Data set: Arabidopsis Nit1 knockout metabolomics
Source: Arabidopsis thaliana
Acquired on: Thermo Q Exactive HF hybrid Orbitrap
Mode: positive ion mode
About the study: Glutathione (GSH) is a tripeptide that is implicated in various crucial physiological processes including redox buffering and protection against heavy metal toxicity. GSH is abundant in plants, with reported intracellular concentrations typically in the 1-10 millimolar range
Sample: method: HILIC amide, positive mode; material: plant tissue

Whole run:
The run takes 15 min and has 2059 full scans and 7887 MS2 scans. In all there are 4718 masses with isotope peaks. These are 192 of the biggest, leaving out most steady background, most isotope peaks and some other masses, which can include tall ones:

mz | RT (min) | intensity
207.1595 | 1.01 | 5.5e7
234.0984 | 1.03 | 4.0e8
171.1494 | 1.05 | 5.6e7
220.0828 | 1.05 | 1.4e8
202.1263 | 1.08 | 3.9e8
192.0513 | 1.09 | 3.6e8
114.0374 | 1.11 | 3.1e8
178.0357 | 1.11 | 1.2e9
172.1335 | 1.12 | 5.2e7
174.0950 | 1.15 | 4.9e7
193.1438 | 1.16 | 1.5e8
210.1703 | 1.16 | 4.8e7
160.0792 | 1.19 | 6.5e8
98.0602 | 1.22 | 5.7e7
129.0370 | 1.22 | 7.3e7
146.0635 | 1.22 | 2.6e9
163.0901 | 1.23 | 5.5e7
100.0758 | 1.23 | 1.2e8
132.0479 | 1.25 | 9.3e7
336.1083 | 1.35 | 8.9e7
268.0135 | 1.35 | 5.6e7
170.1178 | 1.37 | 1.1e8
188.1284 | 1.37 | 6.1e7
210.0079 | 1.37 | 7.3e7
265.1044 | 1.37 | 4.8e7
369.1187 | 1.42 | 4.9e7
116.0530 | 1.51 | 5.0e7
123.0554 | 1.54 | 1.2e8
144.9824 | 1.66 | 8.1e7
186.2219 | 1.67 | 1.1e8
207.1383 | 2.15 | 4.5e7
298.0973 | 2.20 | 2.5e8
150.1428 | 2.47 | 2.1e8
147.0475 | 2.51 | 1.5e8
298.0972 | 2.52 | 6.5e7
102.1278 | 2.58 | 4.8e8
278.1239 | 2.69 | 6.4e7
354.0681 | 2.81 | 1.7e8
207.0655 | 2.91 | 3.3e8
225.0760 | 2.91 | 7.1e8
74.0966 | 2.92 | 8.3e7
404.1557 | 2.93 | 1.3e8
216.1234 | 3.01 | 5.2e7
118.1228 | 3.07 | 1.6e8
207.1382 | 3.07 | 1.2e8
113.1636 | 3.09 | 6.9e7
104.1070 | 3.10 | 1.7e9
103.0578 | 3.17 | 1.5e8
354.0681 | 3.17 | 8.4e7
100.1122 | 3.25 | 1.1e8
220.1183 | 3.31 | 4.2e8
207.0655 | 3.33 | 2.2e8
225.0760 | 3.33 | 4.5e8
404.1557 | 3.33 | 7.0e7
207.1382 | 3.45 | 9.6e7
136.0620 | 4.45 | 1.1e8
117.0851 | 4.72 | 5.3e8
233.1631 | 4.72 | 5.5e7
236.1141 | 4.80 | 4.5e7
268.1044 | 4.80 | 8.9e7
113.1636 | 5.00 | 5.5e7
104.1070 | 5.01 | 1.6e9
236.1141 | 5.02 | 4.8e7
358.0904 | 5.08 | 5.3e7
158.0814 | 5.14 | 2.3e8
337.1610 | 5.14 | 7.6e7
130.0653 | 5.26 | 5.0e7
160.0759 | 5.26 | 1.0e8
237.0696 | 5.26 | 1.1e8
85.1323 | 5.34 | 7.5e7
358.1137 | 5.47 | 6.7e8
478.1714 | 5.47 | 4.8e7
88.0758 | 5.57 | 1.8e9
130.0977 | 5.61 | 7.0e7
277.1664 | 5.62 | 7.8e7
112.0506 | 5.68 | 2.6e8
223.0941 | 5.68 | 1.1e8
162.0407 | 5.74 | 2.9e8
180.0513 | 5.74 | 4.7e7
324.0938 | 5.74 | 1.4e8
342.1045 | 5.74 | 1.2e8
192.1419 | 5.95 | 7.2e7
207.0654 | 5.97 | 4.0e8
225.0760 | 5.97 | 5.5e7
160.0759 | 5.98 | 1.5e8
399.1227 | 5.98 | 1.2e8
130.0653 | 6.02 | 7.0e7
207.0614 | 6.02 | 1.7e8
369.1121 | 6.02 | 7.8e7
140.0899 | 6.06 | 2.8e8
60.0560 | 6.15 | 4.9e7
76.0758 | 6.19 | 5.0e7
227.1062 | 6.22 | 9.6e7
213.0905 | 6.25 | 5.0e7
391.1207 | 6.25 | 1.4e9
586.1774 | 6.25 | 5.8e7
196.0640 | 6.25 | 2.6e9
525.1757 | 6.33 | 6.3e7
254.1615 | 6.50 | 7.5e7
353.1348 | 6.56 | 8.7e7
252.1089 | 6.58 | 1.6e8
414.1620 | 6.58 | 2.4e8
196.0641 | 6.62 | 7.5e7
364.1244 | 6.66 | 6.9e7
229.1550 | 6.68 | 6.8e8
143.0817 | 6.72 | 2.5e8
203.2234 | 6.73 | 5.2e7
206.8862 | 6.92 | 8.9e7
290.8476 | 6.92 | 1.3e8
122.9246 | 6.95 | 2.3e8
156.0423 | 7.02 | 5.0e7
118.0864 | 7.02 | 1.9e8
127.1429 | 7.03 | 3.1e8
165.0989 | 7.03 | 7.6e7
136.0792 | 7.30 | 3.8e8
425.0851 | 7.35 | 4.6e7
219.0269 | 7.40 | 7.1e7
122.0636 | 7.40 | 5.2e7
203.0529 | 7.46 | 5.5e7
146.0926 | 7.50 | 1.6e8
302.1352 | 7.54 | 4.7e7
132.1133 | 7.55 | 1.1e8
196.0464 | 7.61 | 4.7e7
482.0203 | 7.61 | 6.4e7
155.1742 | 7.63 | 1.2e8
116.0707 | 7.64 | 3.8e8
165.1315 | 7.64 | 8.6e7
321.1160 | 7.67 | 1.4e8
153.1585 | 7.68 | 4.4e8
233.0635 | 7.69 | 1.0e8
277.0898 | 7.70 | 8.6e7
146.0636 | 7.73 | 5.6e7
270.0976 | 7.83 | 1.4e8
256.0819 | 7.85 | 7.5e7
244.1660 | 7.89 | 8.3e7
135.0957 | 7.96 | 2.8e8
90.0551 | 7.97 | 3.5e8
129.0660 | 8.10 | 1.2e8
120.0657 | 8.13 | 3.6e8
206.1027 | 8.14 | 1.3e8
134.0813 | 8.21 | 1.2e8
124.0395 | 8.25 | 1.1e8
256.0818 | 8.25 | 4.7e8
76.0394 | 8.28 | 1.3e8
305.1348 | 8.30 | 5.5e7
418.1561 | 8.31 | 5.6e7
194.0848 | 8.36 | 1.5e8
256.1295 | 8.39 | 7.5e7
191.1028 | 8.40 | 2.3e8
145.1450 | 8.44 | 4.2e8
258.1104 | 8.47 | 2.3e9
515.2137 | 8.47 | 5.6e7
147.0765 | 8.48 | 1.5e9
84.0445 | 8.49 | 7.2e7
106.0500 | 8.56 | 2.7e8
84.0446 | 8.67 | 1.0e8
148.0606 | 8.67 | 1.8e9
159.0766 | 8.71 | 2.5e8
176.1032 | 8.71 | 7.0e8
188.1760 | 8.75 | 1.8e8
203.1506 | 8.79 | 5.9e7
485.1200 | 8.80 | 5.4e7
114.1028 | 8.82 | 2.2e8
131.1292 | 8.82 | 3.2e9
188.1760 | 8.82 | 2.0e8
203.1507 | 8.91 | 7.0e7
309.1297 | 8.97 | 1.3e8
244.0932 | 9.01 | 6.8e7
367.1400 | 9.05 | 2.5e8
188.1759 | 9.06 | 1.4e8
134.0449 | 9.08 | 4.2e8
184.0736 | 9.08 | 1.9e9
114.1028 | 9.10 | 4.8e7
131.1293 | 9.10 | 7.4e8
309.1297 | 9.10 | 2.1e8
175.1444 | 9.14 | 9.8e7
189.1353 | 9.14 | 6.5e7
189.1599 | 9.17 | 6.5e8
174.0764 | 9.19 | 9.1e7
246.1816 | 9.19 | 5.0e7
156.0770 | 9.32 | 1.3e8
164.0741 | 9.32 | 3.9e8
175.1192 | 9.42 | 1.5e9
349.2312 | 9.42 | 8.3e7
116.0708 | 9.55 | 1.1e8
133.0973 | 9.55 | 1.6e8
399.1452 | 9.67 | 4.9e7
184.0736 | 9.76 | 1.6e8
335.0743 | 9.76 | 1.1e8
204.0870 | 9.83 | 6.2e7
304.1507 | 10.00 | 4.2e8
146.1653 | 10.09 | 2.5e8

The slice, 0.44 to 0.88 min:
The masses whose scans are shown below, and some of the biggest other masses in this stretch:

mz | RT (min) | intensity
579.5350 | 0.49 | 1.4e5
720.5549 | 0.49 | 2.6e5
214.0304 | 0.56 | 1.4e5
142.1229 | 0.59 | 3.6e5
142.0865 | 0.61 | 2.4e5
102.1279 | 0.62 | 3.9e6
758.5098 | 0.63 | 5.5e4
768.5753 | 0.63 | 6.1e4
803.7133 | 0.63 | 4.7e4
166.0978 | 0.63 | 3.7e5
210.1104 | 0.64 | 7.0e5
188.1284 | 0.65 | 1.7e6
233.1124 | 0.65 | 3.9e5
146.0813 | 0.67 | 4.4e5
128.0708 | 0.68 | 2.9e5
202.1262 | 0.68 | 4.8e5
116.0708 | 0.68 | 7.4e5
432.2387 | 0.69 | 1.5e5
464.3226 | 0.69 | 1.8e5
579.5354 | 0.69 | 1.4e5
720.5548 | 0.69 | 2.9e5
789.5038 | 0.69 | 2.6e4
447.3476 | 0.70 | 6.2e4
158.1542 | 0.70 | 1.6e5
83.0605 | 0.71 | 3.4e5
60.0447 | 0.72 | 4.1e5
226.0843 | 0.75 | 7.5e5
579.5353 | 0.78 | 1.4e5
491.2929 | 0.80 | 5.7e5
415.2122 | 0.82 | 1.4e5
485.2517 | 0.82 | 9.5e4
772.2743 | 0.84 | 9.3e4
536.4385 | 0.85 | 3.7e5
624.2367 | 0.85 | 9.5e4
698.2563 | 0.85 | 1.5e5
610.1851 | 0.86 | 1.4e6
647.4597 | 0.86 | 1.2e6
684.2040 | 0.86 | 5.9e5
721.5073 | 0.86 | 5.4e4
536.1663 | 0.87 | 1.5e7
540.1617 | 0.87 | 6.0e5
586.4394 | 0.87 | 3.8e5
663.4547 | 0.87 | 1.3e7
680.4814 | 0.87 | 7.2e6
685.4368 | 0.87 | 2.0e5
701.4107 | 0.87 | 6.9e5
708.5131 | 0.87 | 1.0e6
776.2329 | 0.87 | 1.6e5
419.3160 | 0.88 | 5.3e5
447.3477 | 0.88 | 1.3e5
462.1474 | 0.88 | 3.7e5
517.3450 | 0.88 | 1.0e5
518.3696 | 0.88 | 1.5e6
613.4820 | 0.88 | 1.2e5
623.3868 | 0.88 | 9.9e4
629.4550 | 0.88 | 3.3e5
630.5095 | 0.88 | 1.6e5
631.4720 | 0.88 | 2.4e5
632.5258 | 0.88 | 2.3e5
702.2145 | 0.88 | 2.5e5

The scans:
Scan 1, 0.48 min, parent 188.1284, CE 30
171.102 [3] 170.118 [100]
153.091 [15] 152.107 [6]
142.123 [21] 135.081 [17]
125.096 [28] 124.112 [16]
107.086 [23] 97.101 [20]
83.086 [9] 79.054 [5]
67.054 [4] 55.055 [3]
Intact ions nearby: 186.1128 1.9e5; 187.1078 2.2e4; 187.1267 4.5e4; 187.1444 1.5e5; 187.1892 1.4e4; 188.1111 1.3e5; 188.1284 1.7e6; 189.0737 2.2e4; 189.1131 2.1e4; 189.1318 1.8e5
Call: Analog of Azelaic acid (O=C(O)CCCCCCCC(=O)O); mass difference -0.9840, +HN -O. Likely C9H17NO3, observed as [M+H]+. Probably O replaced by NH (such as acid to amide); the site is not known. The link is tentative.
Peak assignments:
m/z 55.055 C4H7+
m/z 67.054 C5H7+
m/z 79.054 C6H7+
m/z 83.086 C6H11+
m/z 97.101 C7H13+
m/z 107.086 C8H11+
m/z 124.112 C8H14N+
m/z 125.096 C8H13O+
m/z 135.081 C9H11O+
m/z 142.123 C8H16NO+
m/z 152.107 C9H14NO+
m/z 153.091 C9H13O2+
m/z 170.118 C9H16NO2+
m/z 171.102 C9H15O3+

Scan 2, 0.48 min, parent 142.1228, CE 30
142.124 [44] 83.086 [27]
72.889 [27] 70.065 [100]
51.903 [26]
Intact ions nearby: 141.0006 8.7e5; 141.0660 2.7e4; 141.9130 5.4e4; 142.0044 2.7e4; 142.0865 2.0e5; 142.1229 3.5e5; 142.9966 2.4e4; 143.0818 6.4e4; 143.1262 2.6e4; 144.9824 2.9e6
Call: Ion formula C8H16NO+; adduct and structure open. May be an in-source fragment. Confidence 0.98.
Peak assignments:
m/z 70.065 C4H8N+
m/z 83.086 C6H11+
m/z 142.124 C8H16NO+ (precursor)

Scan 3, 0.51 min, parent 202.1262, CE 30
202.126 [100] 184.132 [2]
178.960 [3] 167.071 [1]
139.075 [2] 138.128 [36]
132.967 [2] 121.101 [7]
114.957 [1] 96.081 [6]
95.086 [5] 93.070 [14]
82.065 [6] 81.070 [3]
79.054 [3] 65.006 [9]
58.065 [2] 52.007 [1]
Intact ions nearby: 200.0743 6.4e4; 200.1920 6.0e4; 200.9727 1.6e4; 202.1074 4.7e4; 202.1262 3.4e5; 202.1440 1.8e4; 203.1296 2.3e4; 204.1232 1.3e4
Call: 9-methanesulfinylnonanenitrile, C[S+]([O-])CCCCCCCCC#N or a close isomer (C10H19NOS, [M+H]+). Confidence 0.93. Likely class: Sulfoxides.
Structure candidates for C10H19NOS [M+H]+, most likely first:
9-methanesulfinylnonanenitrile, C[S+]([O-])CCCCCCCCC#N, p=0.47
other, p=0.53
Peak assignments:
m/z 58.065 C3H8N+
m/z 65.006 CH5OS+
m/z 79.054 C6H7+
m/z 81.070 C6H9+
m/z 82.065 C5H8N+
m/z 93.070 C7H9+
m/z 95.086 C7H11+
m/z 96.081 C6H10N+
m/z 121.101 C9H13+
m/z 138.128 C9H16N+
m/z 202.126 C10H20NOS+ (precursor)

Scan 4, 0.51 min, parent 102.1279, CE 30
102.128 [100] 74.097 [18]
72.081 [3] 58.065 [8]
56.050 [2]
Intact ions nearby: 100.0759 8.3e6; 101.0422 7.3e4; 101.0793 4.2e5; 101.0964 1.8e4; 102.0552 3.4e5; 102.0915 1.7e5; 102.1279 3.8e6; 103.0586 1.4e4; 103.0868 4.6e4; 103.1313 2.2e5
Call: C6H16N+; most likely C6H15N as [M+H]+. No structure assigned. Confidence 0.92. Likely class: Organonitrogen compounds.
Structure candidates for C6H15N [M+H]+, most likely first:
Triethylamine, CCN(CC)CC, p=0.45
other, p=0.55
Peak assignments:
m/z 58.065 C3H8N+
m/z 72.081 C4H10N+
m/z 74.097 C4H12N+
m/z 102.128 C6H16N+ (precursor)

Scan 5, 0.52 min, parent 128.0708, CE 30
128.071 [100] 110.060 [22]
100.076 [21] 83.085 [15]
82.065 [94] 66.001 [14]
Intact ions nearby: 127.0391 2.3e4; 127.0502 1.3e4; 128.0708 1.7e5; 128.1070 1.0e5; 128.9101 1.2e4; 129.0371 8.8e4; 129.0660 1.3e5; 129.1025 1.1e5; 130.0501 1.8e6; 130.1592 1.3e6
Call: C6H10NO2+; most likely C6H9NO2 as [M+H]+. No structure assigned. Confidence 0.73.
Peak assignments:
m/z 82.065 C5H8N+
m/z 100.076 C5H10NO+
m/z 110.060 C6H8NO+
m/z 128.071 C6H10NO2+ (precursor)

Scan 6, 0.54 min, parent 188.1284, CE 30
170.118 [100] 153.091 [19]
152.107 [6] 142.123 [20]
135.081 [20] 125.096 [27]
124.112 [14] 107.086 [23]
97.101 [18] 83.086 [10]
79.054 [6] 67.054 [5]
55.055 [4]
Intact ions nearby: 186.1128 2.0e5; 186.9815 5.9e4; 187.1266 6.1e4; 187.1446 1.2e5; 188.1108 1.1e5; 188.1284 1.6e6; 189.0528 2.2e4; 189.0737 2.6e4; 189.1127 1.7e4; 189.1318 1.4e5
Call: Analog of Azelaic acid (O=C(O)CCCCCCCC(=O)O); mass difference -0.9840, +HN -O. Ion C9H18NO3+, neutral C9H17NO3. Reads as O replaced by NH (such as acid to amide). The link is tentative.
Peak assignments:
m/z 55.055 C4H7+
m/z 67.054 C5H7+
m/z 79.054 C6H7+
m/z 83.086 C6H11+
m/z 97.101 C7H13+
m/z 107.086 C8H11+
m/z 124.112 C8H14N+
m/z 125.096 C8H13O+
m/z 135.081 C9H11O+
m/z 142.123 C8H16NO+
m/z 152.107 C9H14NO+
m/z 153.091 C9H13O2+
m/z 170.118 C9H16NO2+

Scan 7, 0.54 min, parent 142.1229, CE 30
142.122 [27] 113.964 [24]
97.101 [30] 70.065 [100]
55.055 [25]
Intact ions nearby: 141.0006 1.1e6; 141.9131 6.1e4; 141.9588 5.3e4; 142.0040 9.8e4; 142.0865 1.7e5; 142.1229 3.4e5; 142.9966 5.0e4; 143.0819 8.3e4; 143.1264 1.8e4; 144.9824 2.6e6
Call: Ion formula C8H16NO+; adduct and structure open. May be an in-source fragment. Confidence 1.00.
Peak assignments:
m/z 55.055 C4H7+
m/z 70.065 C4H8N+
m/z 97.101 C7H13+
m/z 142.122 C8H16NO+ (precursor)

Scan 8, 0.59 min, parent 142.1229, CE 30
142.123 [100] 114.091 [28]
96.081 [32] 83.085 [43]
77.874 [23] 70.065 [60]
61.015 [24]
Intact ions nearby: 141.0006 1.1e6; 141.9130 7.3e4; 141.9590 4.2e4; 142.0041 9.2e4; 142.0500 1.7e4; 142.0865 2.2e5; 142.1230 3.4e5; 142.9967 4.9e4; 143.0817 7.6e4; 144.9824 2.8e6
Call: Ion formula C8H16NO+; adduct and structure open. Confidence 1.00.
Peak assignments:
m/z 70.065 C4H8N+
m/z 83.085 C6H11+
m/z 96.081 C6H10N+
m/z 114.091 C6H12NO+
m/z 142.123 C8H16NO+ (precursor)

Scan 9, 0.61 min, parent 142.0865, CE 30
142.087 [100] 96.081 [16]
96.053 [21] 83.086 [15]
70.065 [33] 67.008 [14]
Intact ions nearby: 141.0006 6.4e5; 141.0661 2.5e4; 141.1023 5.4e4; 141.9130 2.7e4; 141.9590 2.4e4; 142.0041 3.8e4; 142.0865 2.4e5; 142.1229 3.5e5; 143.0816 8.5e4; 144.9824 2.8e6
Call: Ion formula C7H12NO2+; adduct and structure open. Confidence 0.99.
Structure candidates for C7H11NO2 [M+H]+, most likely first:
2-hydroxy-2,3,5,6,7,8-hexahydropyrrolizin-1-one, O=C1C(O)CN2CCCC12, p=0.06
O=CC1CON2CCCC12, p=0.04
other, p=0.90
Peak assignments:
m/z 70.065 C4H8N+
m/z 83.086 C6H11+
m/z 96.081 C6H10N+
m/z 142.087 C7H12NO2+ (precursor)

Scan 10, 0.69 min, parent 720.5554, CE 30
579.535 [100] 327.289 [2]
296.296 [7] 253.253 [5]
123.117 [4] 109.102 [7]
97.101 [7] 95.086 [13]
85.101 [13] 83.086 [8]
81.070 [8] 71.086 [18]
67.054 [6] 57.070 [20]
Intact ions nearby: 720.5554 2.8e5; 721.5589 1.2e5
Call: Lipid: PE 34:0 (C39H78NO8P, [M+H]+).
Peak assignments:
m/z 57.070 C4H9+
m/z 67.054 C5H7+
m/z 71.086 C5H11+
m/z 81.070 C6H9+
m/z 83.086 C6H11+
m/z 85.101 C6H13+
m/z 95.086 C7H11+
m/z 97.101 C7H13+
m/z 109.102 C8H13+
m/z 123.117 C9H15+
m/z 253.253 C17H33O+
m/z 296.296 C19H38NO+
m/z 579.535 C37H71O4+

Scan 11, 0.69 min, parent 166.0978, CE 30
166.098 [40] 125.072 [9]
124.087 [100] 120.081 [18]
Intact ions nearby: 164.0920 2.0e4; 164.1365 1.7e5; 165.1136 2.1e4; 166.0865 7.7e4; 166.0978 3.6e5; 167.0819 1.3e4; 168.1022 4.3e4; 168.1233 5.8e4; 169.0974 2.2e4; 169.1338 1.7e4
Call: C8H12N3O+; most likely C8H11N3O as [M+H]+. No structure assigned. Confidence 0.86.
Peak assignments:
m/z 124.087 C6H10N3+
m/z 125.072 C6H9N2O+
m/z 166.098 C8H12N3O+ (precursor)

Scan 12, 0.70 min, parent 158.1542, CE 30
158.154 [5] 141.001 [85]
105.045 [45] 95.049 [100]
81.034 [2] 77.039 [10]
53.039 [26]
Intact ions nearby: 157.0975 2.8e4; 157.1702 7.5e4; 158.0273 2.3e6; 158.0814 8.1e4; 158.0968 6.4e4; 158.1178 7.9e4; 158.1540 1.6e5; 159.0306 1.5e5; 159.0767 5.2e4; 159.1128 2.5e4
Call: Tentative composition C9H20NO+. The call may need more than this one scan. Some main peaks are unassigned, so the spectrum may be mixed. The spectrum may be mixed.

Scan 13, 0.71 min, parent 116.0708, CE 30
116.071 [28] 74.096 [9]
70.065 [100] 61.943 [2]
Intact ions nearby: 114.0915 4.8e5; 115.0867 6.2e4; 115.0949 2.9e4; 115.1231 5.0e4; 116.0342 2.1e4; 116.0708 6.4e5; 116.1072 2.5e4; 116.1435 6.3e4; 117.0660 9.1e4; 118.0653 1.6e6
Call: C5H10NO2+; most likely C5H9NO2 as [M+H]+. No structure assigned. Confidence 0.78. Likely class: Carboxylic acids and derivatives.
Structure candidates for C5H9NO2 [M+H]+, most likely first:
Proline, O=C(O)C1CCCN1, p=0.36
Allylglycine, C=CCC(N)C(=O)O, p=0.03
other, p=0.61
Peak assignments:
m/z 70.065 C4H8N+
m/z 116.071 C5H10NO2+ (precursor)

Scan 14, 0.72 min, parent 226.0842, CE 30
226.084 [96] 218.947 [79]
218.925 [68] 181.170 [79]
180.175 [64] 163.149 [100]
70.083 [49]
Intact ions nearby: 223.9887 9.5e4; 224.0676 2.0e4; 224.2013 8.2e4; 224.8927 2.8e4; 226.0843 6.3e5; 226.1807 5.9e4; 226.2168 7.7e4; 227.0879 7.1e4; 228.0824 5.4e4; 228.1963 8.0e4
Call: Ion formula C9H17KNO3+; adduct and structure open. Another ion of the same compound would help confirm this.

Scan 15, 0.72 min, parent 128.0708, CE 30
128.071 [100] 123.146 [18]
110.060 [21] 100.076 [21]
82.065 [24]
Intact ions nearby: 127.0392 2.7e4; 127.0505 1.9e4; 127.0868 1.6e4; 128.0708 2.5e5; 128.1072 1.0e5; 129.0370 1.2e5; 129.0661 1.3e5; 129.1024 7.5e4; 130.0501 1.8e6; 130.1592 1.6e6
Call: C6H10NO2+; most likely C6H9NO2 as [M+H]+. No structure assigned. Confidence 0.80.
Structure candidates for C6H9NO2 [M+H]+, most likely first:
2-hydroxyimino-5-methylcyclopentan-1-one, CC1CCC(=NO)C1=O, p=0.06
8-oxa-3-azabicyclo[3.2.1]octan-2-one, O=C1NCC2CCC1O2, p=0.04
3-hydroxy-3,5-dimethyl-1H-pyrrol-2-one, CC1=CC(C)(O)C(=O)N1, p=0.03
other, p=0.87
Peak assignments:
m/z 82.065 C5H8N+
m/z 100.076 C5H10NO+
m/z 110.060 C6H8NO+
m/z 128.071 C6H10NO2+ (precursor)

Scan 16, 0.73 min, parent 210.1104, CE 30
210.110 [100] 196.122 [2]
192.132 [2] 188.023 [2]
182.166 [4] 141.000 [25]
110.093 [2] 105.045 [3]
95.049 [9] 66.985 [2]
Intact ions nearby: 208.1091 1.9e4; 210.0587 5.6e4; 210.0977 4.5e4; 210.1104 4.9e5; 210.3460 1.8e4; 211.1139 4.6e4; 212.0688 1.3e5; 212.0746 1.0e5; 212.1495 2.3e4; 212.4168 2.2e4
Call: Ion formula C9H17NNaO3+; adduct and structure open. Another ion of the same compound would help confirm this.

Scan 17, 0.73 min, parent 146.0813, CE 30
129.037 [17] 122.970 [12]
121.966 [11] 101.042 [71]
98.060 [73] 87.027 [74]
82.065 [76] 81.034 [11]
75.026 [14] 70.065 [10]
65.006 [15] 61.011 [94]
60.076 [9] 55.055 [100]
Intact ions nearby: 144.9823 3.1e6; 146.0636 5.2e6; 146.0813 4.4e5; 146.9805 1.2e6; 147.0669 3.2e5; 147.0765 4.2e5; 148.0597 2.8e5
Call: Tentatively N-Isobutyrylglycine, CC(C)C(=O)NCC(=O)O or a related isomer (C6H11NO3, [M+H]+). The spectrum may be mixed.

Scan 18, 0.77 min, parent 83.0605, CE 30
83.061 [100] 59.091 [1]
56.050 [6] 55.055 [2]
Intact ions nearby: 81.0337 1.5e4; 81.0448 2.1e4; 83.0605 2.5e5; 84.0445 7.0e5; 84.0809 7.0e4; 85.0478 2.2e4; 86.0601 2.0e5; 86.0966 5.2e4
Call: C4H7N2+; most likely C4H6N2 as [M+H]+. No structure assigned. Confidence 0.92.
Structure candidates for C4H6N2 [M+H]+, most likely first:
Fomepizole, Cc1cn[nH]c1, p=0.18
1-Methylimidazole, Cn1ccnc1, p=0.05
2-Methylimidazole, Cc1ncc[nH]1, p=0.05
other, p=0.72
Peak assignments:
m/z 56.050 C3H6N+
m/z 83.061 C4H7N2+ (precursor)

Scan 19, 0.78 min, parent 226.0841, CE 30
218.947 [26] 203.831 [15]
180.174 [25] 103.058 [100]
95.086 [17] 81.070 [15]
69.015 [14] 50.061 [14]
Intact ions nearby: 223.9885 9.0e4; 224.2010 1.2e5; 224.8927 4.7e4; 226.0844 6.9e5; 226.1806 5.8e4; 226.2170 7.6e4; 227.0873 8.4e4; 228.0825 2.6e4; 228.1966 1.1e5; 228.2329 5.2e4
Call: Tentative composition C9H17KNO3+. Another ion of the same compound would help confirm this.

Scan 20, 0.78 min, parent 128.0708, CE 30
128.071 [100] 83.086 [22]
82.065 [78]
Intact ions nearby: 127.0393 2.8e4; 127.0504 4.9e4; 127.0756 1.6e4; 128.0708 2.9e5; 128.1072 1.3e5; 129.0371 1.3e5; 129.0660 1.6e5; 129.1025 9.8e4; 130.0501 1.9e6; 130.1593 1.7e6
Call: Ion formula C6H10NO2+; adduct and structure open. A better scan would help confirm this. Confidence 0.96.
Peak assignments:
m/z 82.065 C5H8N+
m/z 128.071 C6H10NO2+ (precursor)

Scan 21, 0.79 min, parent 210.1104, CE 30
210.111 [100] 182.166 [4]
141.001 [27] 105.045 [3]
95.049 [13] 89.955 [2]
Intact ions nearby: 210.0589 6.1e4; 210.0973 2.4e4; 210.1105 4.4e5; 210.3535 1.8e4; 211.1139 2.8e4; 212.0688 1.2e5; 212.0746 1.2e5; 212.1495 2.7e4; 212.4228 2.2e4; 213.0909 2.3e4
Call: Tentative composition C9H17NNaO3+. Another ion of the same compound would help confirm this.

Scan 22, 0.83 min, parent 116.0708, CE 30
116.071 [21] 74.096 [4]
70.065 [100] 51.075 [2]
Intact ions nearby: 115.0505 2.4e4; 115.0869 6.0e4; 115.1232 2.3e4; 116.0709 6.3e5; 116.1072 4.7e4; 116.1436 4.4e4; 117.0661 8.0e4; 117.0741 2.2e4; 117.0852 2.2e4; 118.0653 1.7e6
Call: C5H10NO2+; most likely C5H9NO2 as [M+H]+. No structure assigned. Confidence 0.78. Likely class: Carboxylic acids and derivatives.
Structure candidates for C5H9NO2 [M+H]+, most likely first:
Proline, O=C(O)C1CCCN1, p=0.36
other, p=0.64
Peak assignments:
m/z 70.065 C4H8N+
m/z 116.071 C5H10NO2+ (precursor)

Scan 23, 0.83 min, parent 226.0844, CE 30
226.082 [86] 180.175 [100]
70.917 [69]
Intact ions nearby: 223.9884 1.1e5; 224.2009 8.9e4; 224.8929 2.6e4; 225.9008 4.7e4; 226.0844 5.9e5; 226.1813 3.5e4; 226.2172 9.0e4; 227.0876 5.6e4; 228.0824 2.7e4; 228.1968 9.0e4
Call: Ion formula C9H17KNO3+; adduct and structure open. Another ion of the same compound would help confirm this.

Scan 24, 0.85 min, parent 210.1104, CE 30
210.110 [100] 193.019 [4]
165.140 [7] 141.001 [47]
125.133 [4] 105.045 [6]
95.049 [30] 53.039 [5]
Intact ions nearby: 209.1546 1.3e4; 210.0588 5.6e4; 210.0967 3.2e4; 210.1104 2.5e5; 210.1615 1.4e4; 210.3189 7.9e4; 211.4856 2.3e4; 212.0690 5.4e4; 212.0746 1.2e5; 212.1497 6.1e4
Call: Tentative composition C9H17NNaO3+. Another ion of the same compound would help confirm this.

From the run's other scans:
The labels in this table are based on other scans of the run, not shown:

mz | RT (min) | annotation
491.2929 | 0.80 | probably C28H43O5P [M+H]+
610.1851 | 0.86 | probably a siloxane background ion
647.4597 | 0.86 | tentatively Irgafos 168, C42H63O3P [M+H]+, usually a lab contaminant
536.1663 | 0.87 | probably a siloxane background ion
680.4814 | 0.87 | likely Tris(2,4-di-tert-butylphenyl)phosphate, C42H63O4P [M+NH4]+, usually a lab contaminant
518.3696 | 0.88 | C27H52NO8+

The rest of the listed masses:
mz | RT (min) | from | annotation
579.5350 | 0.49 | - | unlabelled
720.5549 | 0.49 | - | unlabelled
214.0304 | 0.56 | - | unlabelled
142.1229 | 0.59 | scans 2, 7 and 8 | C8H16NO+
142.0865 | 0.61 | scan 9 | C7H12NO2+
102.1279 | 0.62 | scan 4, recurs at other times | probably C6H15N [M+H]+ (perhaps background, or a peak's tail)
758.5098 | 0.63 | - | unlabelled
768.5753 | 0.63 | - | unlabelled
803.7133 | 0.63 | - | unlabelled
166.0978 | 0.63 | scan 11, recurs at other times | probably C8H11N3O [M+H]+ (perhaps background, or a peak's tail)
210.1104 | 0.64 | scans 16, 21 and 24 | probably C9H17NNaO3+
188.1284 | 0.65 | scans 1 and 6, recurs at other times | probably C9H17NO3 [M+H]+ (perhaps background, or a peak's tail)
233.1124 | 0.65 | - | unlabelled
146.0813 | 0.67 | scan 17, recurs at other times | tentatively N-Isobutyrylglycine or an isomer, C6H11NO3 [M+H]+ (the spectrum may be mixed) (perhaps background, or a peak's tail)
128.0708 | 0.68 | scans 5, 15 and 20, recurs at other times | probably C6H9NO2 [M+H]+ (perhaps background, or a peak's tail)
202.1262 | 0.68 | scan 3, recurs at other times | 9-methanesulfinylnonanenitrile or an isomer, C10H19NOS [M+H]+ (perhaps background, or a peak's tail)
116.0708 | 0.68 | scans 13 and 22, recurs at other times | probably C5H9NO2 [M+H]+ (perhaps background, or a peak's tail)
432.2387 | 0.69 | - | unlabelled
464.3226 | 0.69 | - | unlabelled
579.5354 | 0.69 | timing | probably an in-source fragment of the molecule that gives 720.5548 (PE 34:0)
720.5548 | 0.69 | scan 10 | PE 34:0, C39H78NO8P [M+H]+
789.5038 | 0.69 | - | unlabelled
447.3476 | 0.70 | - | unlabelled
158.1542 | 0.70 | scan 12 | tentatively C9H20NO+ (the spectrum may be mixed)
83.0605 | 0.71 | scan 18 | probably C4H6N2 [M+H]+
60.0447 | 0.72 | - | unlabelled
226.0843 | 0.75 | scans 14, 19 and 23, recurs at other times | probably C9H17KNO3+ (perhaps background, or a peak's tail)
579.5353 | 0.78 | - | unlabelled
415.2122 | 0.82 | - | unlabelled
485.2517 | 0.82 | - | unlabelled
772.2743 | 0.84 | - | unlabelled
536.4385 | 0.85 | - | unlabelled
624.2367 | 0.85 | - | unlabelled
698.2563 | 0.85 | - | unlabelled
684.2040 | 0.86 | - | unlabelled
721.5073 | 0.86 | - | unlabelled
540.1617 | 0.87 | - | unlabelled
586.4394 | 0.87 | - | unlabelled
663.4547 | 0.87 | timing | probably [M+H]+ of the molecule that gives 680.4814 (likely Tris(2,4-di-tert-butylphenyl)phosphate), usually a lab contaminant
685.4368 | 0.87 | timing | probably [M+Na]+ of the molecule that gives 680.4814 (likely Tris(2,4-di-tert-butylphenyl)phosphate), usually a lab contaminant
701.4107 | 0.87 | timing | probably [M+K]+ of the molecule that gives 680.4814 (likely Tris(2,4-di-tert-butylphenyl)phosphate), usually a lab contaminant
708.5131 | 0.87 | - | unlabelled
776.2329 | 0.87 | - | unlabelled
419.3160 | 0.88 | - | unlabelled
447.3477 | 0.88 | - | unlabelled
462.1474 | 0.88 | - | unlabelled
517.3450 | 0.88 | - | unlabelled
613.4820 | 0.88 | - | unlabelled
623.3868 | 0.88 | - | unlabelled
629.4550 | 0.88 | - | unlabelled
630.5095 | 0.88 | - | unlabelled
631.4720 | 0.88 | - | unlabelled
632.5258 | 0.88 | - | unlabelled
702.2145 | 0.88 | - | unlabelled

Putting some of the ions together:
- At 0.69 min, 2 masses probably come from one molecule, PE 34:0 (C39H78NO8P): 720.5548 [M+H]+ and 579.5354 fragment.
- At 0.87 min, 4 masses probably come from one molecule, likely Tris(2,4-di-tert-butylphenyl)phosphate (C42H63O4P), usually a lab contaminant: 680.4814 [M+NH4]+, 663.4547 [M+H]+, 685.4368 [M+Na]+ and 701.4107 [M+K]+.